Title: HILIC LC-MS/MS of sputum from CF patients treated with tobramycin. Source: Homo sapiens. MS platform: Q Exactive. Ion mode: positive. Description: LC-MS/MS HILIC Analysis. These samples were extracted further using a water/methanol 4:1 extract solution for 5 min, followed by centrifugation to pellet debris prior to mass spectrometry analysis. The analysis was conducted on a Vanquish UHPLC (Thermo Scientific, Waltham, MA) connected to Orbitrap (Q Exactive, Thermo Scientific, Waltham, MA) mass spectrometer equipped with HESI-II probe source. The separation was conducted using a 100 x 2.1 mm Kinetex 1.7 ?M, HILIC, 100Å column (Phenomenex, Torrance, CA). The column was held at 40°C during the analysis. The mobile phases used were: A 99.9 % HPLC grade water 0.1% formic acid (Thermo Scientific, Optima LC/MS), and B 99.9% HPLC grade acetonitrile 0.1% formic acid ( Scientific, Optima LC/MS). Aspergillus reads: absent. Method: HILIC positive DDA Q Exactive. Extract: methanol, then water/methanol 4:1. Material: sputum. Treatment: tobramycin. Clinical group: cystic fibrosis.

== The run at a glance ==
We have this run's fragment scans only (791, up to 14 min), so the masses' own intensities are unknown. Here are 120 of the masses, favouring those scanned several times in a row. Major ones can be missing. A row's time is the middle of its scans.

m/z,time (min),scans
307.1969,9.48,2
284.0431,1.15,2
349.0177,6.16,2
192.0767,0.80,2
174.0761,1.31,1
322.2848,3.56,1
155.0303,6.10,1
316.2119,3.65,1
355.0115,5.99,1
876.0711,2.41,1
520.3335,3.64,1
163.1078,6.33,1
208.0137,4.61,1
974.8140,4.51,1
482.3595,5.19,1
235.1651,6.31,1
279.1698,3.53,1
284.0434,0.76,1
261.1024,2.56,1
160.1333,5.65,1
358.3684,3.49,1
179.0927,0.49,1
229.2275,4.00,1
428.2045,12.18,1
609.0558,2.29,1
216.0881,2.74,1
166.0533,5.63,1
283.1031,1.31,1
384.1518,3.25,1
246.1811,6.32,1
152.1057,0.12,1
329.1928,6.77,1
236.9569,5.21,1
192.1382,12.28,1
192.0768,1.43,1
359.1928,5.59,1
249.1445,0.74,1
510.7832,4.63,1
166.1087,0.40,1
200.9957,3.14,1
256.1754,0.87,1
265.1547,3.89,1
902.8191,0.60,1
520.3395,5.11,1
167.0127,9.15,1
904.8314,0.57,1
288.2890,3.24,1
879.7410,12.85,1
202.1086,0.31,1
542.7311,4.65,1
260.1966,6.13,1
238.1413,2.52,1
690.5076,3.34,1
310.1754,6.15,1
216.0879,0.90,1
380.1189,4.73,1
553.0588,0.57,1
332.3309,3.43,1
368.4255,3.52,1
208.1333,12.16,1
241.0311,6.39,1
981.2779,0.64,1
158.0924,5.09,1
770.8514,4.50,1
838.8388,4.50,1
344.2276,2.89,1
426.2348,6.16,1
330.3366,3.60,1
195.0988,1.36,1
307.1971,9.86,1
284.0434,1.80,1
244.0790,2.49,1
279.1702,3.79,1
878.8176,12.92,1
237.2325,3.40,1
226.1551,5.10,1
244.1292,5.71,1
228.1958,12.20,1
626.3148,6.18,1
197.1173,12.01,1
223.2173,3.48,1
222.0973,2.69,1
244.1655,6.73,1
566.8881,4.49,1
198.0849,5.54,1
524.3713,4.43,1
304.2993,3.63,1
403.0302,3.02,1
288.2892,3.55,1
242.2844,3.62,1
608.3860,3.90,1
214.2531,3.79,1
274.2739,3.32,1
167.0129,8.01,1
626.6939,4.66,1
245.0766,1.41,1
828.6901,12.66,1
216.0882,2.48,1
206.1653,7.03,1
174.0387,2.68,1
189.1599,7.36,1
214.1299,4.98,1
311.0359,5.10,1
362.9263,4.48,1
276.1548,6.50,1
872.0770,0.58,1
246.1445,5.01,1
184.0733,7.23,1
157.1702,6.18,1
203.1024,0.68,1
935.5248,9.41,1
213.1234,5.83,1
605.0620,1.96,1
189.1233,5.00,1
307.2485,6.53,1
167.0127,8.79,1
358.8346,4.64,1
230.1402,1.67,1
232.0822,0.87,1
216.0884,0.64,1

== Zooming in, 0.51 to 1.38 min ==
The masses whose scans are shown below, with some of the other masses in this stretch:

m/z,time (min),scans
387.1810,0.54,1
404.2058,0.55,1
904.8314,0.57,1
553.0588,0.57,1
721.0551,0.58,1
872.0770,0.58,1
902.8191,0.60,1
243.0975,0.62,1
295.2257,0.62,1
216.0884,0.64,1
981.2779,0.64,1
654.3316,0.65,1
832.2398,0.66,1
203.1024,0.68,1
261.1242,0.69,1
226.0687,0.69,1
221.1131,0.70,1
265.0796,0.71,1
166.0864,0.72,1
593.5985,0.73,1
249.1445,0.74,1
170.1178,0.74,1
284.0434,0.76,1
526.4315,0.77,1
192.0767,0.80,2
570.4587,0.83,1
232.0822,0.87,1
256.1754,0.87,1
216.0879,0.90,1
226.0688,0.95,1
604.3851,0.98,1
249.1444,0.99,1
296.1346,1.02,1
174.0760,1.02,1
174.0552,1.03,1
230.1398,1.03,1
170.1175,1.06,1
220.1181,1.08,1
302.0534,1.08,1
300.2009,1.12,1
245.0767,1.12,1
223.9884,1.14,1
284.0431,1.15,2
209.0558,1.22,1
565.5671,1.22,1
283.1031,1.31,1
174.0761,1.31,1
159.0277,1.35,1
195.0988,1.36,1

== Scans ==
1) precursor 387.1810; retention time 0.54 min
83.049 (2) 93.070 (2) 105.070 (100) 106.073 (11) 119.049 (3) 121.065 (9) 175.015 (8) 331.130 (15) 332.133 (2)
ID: Likely formula C22H26O6 ([M+H]+, ion C22H27O6+).
Ranked candidates for C22H26O6 [M+H]+:
- Cc1ccc(C2OC3COC(c4ccc(C)cc4)OC3C(C(O)CO)O2)cc1 51%
- Cc1ccc(C2OCC(C(O)C(O)C3COC(c4ccc(C)cc4)O3)O2)cc1 5%
- other 44%
Peak assignments:
- 105.070 = C8H9+
- 121.065 = C8H9O+

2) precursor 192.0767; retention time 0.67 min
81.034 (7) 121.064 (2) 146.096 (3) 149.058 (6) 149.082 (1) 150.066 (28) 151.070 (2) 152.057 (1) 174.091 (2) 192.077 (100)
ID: Likely formula C9H9N3O2 ([M+H]+, ion C9H10N3O2+).
Ranked candidates for C9H9N3O2 [M+H]+:
- CC(=O)Cc1cnc2cc[nH]c(=O)n12 (in silico) 14%
- N-(2-oxo-1,3-dihydrobenzimidazol-5-yl)acetamide, CC(=O)Nc1ccc2[nH]c(=O)[nH]c2c1 3%
- other 83%
Peak assignments:
- 81.034 = C5H5O+ (loss of C4H5N3O)
- 121.064 = C8H9O+ (loss of CHN3O)
- 149.058 = C7H7N3O+•
- 150.066 = C7H8N3O+ (loss of C2H2O)
- 192.077 = C9H10N3O2+ (precursor)

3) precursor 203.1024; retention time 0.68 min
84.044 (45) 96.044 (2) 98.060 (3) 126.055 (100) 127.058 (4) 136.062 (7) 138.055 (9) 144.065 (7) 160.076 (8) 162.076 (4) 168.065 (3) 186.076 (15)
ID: Composition C8H15N2O4+; not identified further.
Peak assignments:
- 84.044 = C4H6NO+ (loss of C4H9NO3)
- 126.055 = C6H8NO2+ (loss of C2H7NO2)
- 138.055 = C7H8NO2+
- 144.065 = C6H10NO3+ (loss of C2H5NO)
- 186.076 = C8H12NO4+ (loss of NH3)

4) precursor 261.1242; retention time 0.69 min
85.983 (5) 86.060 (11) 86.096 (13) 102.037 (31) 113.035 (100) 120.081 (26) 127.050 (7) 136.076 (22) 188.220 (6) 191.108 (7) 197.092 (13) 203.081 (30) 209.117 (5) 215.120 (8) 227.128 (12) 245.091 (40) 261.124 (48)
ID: Ion formula probably C14H17N2O3+. This scan alone may not settle the call.
Ranked candidates for C14H16N2O3 [M+H]+:
- cyclo(Phe-4-Hyp), O=C1C(Cc2ccccc2)N=C(O)C2CC(O)CN12 12%
- cyclo(tyrosyl-prolyl), O=C1NC(Cc2ccc(O)cc2)C(=O)N2CCCC12 12%
- cyclo(-L-Phe-D-6-Hyp), O=C1C(Cc2ccccc2)N=C(O)C2(O)CCCN12 6%
- other 70%
Peak assignments:
- 86.060 = C4H8NO+ (loss of C10H9NO2)
- 86.096 = C5H12N+ (loss of C9H5NO3)
- 113.035 = C4H5N2O2+ (loss of C10H12O)
- 120.081 = C8H10N+ (loss of C6H7NO3)
- 127.050 = C5H7N2O2+ (loss of C9H10O)
- 136.076 = C8H10NO+ (loss of C6H7NO2)
- 197.092 = C9H13N2O3+ (loss of C5H4)
- 203.081 = C11H11N2O2+ (loss of C3H6O)
- 245.091 = C13H13N2O3+ (loss of CH4)
- 261.124 = C14H17N2O3+ (precursor)

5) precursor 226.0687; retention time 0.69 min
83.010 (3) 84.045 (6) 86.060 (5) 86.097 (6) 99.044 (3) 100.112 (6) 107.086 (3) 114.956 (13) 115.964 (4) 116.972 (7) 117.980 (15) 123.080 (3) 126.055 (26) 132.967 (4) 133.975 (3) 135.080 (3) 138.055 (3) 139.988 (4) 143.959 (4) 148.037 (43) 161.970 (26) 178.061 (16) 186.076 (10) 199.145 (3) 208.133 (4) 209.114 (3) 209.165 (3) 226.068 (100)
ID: Composition C8H13NNaO5+; not identified further. This ion alone may not settle the call.
Peak assignments:
- 83.010 = C2H4NaO2+ (loss of C6H9NO3)
- 84.045 = C4H6NO+ (loss of C4H7NaO4)
- 86.060 = C4H8NO+ (loss of C4H5NaO4)
- 86.097 = C5H12N+ (loss of C3HNaO5)
- 99.044 = C5H7O2+ (loss of C3H6NNaO3)
- 123.080 = C8H11O+ (loss of H2NNaO4)
- 126.055 = C6H8NO2+ (loss of C2H5NaO3)
- 138.055 = C7H8NO2+
- 148.037 = C6H7NNaO2+ (loss of C2H6O3)
- 186.076 = C8H12NO4+ (loss of HNaO)
- 226.068 = C8H13NNaO5+ (precursor)

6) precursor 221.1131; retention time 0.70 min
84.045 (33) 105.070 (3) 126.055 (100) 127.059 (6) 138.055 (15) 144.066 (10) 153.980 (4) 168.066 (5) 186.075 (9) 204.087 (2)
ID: Composition C8H17N2O5+; not identified further.
Ranked candidates:
- 2-acetamido-2-deoxy-beta-d-glucosylamine, CC(=O)NC1C(N)OC(CO)C(O)C1O as [M+H]+ 22%
- CC(=O)NC1C2OCC(O2)C(O)C1O as [M+NH4]+ 12%
- CC(=O)NC1C(O)OC2COC1C2O as [M+NH4]+ 4%
- 2-Acetamidoglucal, CC(=O)NC1=COC(CO)C(O)C1O as [M+NH4]+ 4%
- other 58%
Peak assignments:
- 84.045 = C4H6NO+ (loss of C4H11NO4)
- 126.055 = C6H8NO2+
- 138.055 = C7H8NO2+
- 144.066 = C6H10NO3+ (loss of C2H7NO2)
- 168.066 = C8H10NO3+ (loss of 2 H2O + NH3)
- 186.075 = C8H12NO4+ (loss of H2O + NH3)

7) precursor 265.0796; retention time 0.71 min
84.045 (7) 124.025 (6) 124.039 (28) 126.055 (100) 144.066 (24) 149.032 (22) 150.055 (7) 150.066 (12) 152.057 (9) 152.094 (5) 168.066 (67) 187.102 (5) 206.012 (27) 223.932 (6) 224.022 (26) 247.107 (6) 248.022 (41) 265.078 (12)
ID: [M+Na]+ of C10H14N2O5, probably Thymidine, Cc1cn(C2CC(O)C(CO)O2)c(=O)[nH]c1=O. This ion alone may not settle the call.
Peak assignments:
- 84.045 = C4H6NO+ (loss of C6H8NNaO4)
- 124.039 = C6H6NO2+ (loss of C4H8NNaO3)
- 126.055 = C6H8NO2+ (loss of C4H6NNaO3)
- 144.066 = C6H10NO3+ (loss of C4H4NNaO2)
- 149.032 = C5H6N2NaO2+ (loss of C5H8O3)
- 150.055 = C8H8NO2+ (loss of C2H6NNaO3)
- 168.066 = C8H10NO3+ (loss of C2H4NNaO2)
- 265.078 = C10H14N2NaO5+ (precursor)

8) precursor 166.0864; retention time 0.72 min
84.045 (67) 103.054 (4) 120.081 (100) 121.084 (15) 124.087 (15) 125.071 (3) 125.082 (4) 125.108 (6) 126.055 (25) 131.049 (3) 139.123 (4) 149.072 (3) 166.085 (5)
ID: Likely formula C9H11NO2 ([M+H]+, ion C9H12NO2+).
Ranked candidates for C9H11NO2 [M+H]+:
- Phenylalanine, NC(Cc1ccccc1)C(=O)O 44%
- other 56%
Peak assignments:
- 84.045 = C4H6NO+ (loss of C5H6O)
- 103.054 = C8H7+ (loss of CH5NO2)
- 120.081 = C8H10N+ (loss of CH2O2)
- 126.055 = C6H8NO2+ (loss of C3H4)
- 166.085 = C9H12NO2+ (precursor)

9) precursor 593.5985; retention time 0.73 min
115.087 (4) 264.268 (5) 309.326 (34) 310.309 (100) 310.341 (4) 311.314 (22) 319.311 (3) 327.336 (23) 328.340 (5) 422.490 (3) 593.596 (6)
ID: Composition C38H77N2O2+; not identified further.

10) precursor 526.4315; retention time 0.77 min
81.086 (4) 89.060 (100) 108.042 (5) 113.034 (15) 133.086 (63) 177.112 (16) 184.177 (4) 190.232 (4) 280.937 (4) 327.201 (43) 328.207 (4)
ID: Likely formula C27H56O8 ([M+NH4]+, ion C27H60NO8+). Class: Organooxygen compounds.
Ranked candidates for C27H56O8 [M+NH4]+:
- CCCCCCCCCCCCCOCCOCCOCCOCCOCCOCCOCCO 19%
- CCCCCCCCCCCC(C)OCCOCCOCCOCCOCCOCCOCCO (in silico) 10%
- other 71%
Peak assignments:
- 327.201 = C14H31O8+ (loss of C13H29N)

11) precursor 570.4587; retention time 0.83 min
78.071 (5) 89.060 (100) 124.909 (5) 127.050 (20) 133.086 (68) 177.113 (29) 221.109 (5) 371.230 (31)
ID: Likely formula C29H60O9 ([M+NH4]+, ion C29H64NO9+).
Ranked candidates for C29H60O9 [M+NH4]+:
- CCCCCCCCCCCC(C)OCCOCCOCCOCCOCCOCCOCCOCCO 26%
- CCCCCCCCCCCCCOCCOCCOCCOCCOCCOCCOCCOCCO 14%
- CCCCCCCCCCC(CC)OCCOCCOCCOCCOCCOCCOCCOCCO (in silico) 4%
- CCCCCCC(CCCCCC)OCCOCCOCCOCCOCCOCCOCCOCCO (in silico) 3%
- other 53%
Peak assignments:
- 89.060 = C4H9O2+
- 133.086 = C6H13O3+
- 177.113 = C8H17O4+

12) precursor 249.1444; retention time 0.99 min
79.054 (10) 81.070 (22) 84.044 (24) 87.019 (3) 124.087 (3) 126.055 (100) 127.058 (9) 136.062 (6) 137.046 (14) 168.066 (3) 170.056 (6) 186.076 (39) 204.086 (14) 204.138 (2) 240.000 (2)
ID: Mass differences fit C2H7N to 204.086. Low-mass fragments fit 137.046 C5H5N4O+, 136.062 C5H6N5+, 84.044 C4H6NO+, 81.070 C6H9+, 79.054 C6H7+. Candidate ion formulas, none certain: C10H21N2O5+, score 0.25.

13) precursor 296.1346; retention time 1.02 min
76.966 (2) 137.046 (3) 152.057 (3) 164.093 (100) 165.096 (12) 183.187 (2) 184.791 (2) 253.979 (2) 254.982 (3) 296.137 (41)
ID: [M+H]+ of C12H17N5O4; a weak lead is n6-ethyladenosine, CCNc1ncnc2c1ncn2C1OC(CO)C(O)C1O or something close to it. This scan alone may not settle the call.
Peak assignments:
- 164.093 = C7H10N5+ (loss of C5H8O4)
- 296.137 = C12H18N5O4+ (precursor)

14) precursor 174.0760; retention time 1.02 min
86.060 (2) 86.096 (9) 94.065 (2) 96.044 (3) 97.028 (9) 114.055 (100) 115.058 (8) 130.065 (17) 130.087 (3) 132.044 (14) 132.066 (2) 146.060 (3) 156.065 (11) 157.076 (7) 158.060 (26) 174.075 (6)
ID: Likely formula C7H11NO4 ([M+H]+, ion C7H12NO4+).
Peak assignments:
- 86.096 = C5H12N+ (loss of C2O4)
- 97.028 = C5H5O2+ (loss of C2H7NO2)
- 114.055 = C5H8NO2+ (loss of C2H4O2)
- 156.065 = C7H10NO3+ (loss of H2O)
- 174.075 = C7H12NO4+ (precursor)

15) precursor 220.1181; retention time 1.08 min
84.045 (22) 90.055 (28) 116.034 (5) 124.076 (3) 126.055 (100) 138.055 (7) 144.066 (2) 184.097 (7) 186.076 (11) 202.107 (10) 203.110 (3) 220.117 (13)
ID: Likely formula C9H17NO5 ([M+H]+, ion C9H18NO5+). Class: Organooxygen compounds.
Peak assignments:
- 84.045 = C4H6NO+ (loss of C5H12O4)
- 90.055 = C3H8NO2+ (loss of C6H10O3)
- 116.034 = C4H6NO3+ (loss of C5H12O2)
- 126.055 = C6H8NO2+
- 138.055 = C7H8NO2+
- 184.097 = C9H14NO3+ (loss of 2 H2O)
- 186.076 = C8H12NO4+
- 202.107 = C9H16NO4+ (loss of H2O)
- 220.117 = C9H18NO5+ (precursor)

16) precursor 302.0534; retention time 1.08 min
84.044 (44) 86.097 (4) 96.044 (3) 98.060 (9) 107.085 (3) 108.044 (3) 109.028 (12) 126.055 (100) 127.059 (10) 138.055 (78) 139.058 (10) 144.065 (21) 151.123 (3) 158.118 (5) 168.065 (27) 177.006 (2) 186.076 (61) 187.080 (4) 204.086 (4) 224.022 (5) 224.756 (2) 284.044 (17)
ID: Likely formula C8H15NO9S ([M+H]+, ion C8H16NO9S+).
Ranked candidates for C8H15NO9S [M+H]+:
- N-Acetylglucosamine 6-sulfate, CC(=O)NC1C(O)OC(COS(=O)(=O)O)C(O)C1O 42%
- other 58%
Peak assignments:
- 84.044 = C4H6NO+
- 86.097 = C5H12N+
- 98.060 = C5H8NO+
- 109.028 = C6H5O2+
- 126.055 = C6H8NO2+
- 138.055 = C7H8NO2+
- 144.065 = C6H10NO3+ (loss of C2H6O6S)
- 224.022 = C6H10NO6S+ (loss of C2H6O3)
- 284.044 = C8H14NO8S+ (loss of H2O)

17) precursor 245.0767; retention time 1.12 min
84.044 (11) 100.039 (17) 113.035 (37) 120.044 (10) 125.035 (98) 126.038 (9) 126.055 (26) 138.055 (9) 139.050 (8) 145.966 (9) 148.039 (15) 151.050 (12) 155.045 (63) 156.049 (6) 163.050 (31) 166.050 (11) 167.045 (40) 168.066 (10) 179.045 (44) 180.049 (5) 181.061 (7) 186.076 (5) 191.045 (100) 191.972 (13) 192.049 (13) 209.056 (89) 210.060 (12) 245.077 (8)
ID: [M+H]+, C9H12N2O6, OCC1OC(c2cnc(O)nc2O)C(O)C1O, Pseudouridine [level 2].
Peak assignments:
- 84.044 = C4H6NO+ (loss of C5H7NO5)
- 100.039 = C4H6NO2+ (loss of C5H7NO4)
- 120.044 = C7H6NO+ (loss of C2H7NO5)
- 125.035 = C5H5N2O2+ (loss of C4H8O4)
- 138.055 = C7H8NO2+ (loss of C2H5NO4)
- 139.050 = C6H7N2O2+ (loss of C3H6O4)
- 148.039 = C8H6NO2+
- 151.050 = C7H7N2O2+ (loss of C2H6O4)
- 155.045 = C6H7N2O3+ (loss of C3H6O3)
- 163.050 = C8H7N2O2+
- 166.050 = C8H8NO3+ (loss of CH5NO3)
- 167.045 = C7H7N2O3+ (loss of C2H6O3)
- 179.045 = C8H7N2O3+
- 181.061 = C8H9N2O3+ (loss of CH2O2 + H2O)
- 191.045 = C9H7N2O3+ (loss of 3 H2O)
- 209.056 = C9H9N2O4+ (loss of 2 H2O)
- 245.077 = C9H13N2O6+ (precursor)

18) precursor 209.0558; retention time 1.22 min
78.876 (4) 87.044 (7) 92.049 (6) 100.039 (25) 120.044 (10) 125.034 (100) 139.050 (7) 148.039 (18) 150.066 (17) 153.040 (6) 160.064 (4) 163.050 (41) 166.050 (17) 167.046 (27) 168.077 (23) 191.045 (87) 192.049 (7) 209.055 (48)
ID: Composition C9H9N2O4+; not identified further.
Peak assignments:
- 92.049 = C6H6N+ (loss of C3H3NO4)
- 100.039 = C4H6NO2+ (loss of C5H3NO2)
- 120.044 = C7H6NO+ (loss of C2H3NO3)
- 125.034 = C5H5N2O2+ (loss of C4H4O2)
- 139.050 = C6H7N2O2+ (loss of C3H2O2)
- 148.039 = C8H6NO2+ (loss of CH3NO2)
- 163.050 = C8H7N2O2+ (loss of CH2O2)
- 166.050 = C8H8NO3+ (loss of HNCO)
- 167.046 = C7H7N2O3+ (loss of C2H2O)
- 191.045 = C9H7N2O3+ (loss of H2O)
- 209.055 = C9H9N2O4+ (precursor)

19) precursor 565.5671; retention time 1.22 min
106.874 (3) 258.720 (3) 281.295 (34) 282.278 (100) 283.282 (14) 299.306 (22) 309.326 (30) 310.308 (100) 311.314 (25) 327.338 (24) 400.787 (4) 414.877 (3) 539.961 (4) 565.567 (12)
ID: Likely formula C36H72N2O2 ([M+H]+, ion C36H73N2O2+).
Ranked candidates for C36H72N2O2 [M+H]+:
- N-[2-(hexadecanoylamino)ethyl]octadecanamide, CCCCCCCCCCCCCCCCCC(=O)NCCNC(=O)CCCCCCCCCCCCCCC 56%
- other 44%
Peak assignments:
- 281.295 = C18H37N2+
- 282.278 = C18H36NO+
- 299.306 = C18H39N2O+
- 309.326 = C20H41N2+
- 327.338 = C20H43N2O+
- 565.567 = C36H73N2O2+ (precursor)

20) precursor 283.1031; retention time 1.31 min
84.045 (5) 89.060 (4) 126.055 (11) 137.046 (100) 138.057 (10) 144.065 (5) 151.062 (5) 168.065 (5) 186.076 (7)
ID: Likely formula C11H14N4O5 ([M+H]+, ion C11H15N4O5+).
Peak assignments:
- 84.045 = C4H6NO+ (loss of C7H9N3O4)
- 126.055 = C6H8NO2+ (loss of C5H7N3O3)
- 137.046 = C5H5N4O+ (loss of C6H10O4)
- 144.065 = C6H10NO3+ (loss of C5H5N3O2)
- 151.062 = C6H7N4O+ (loss of C5H8O4)
- 168.065 = C8H10NO3+ (loss of C3H5N3O2)
- 186.076 = C8H12NO4+ (loss of C3H3N3O)

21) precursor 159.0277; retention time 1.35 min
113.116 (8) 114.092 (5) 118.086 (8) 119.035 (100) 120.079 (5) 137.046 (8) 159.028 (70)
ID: Low-mass fragments fit 119.035 C5H3N4+.

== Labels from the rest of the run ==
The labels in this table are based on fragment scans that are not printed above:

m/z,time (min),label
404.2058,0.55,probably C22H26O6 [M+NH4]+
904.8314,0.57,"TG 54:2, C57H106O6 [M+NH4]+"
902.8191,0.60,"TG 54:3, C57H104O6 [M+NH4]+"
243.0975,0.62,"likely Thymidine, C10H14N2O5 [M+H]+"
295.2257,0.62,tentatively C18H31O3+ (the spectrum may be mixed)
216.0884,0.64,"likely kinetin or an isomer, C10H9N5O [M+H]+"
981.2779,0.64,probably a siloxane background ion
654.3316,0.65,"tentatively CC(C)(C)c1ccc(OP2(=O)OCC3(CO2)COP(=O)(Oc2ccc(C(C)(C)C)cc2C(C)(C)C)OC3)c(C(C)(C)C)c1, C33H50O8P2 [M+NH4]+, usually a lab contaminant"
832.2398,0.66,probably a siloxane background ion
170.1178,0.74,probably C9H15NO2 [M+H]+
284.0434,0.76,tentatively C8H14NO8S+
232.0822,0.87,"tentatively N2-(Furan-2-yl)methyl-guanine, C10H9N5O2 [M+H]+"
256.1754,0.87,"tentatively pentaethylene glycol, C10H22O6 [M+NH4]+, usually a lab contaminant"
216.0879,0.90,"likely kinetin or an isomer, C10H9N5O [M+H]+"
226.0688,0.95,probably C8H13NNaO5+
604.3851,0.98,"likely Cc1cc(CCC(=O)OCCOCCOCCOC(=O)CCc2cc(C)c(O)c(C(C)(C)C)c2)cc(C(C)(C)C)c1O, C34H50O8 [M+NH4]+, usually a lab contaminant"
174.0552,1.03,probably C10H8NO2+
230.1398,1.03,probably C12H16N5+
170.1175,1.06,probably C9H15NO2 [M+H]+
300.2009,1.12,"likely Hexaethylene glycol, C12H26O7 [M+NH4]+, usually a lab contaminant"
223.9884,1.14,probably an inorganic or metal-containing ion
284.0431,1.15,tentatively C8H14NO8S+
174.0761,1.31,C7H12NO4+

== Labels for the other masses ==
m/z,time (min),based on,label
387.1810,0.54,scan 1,probably C22H26O6 [M+H]+
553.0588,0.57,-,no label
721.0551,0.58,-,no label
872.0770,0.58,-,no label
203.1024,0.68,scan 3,C8H15N2O4+
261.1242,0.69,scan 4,tentatively C14H17N2O3+
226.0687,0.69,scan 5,probably C8H13NNaO5+
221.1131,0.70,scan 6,C8H17N2O5+
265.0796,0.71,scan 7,"likely Thymidine, C10H14N2O5 [M+Na]+"
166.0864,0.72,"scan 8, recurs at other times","probably C9H11NO2 [M+H]+ (perhaps background, or a peak's tail)"
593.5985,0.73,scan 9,probably C38H77N2O2+
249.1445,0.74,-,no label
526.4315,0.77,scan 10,probably C27H56O8 [M+NH4]+
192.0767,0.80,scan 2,probably C9H9N3O2 [M+H]+
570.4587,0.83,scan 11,probably C29H60O9 [M+NH4]+
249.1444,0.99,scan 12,no label
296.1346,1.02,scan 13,"tentatively n6-ethyladenosine or an isomer, C12H17N5O4 [M+H]+"
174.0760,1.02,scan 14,probably C7H11NO4 [M+H]+
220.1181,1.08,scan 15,probably C9H17NO5 [M+H]+
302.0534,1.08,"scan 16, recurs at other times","probably C8H15NO9S [M+H]+ (perhaps background, or a peak's tail)"
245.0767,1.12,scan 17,"putatively Pseudouridine, C9H12N2O6 [M+H]+"
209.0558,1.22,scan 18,C9H9N2O4+
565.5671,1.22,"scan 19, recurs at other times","probably C36H72N2O2 [M+H]+ (perhaps background, or a peak's tail)"
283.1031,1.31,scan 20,probably C11H14N4O5 [M+H]+
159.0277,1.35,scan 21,no label
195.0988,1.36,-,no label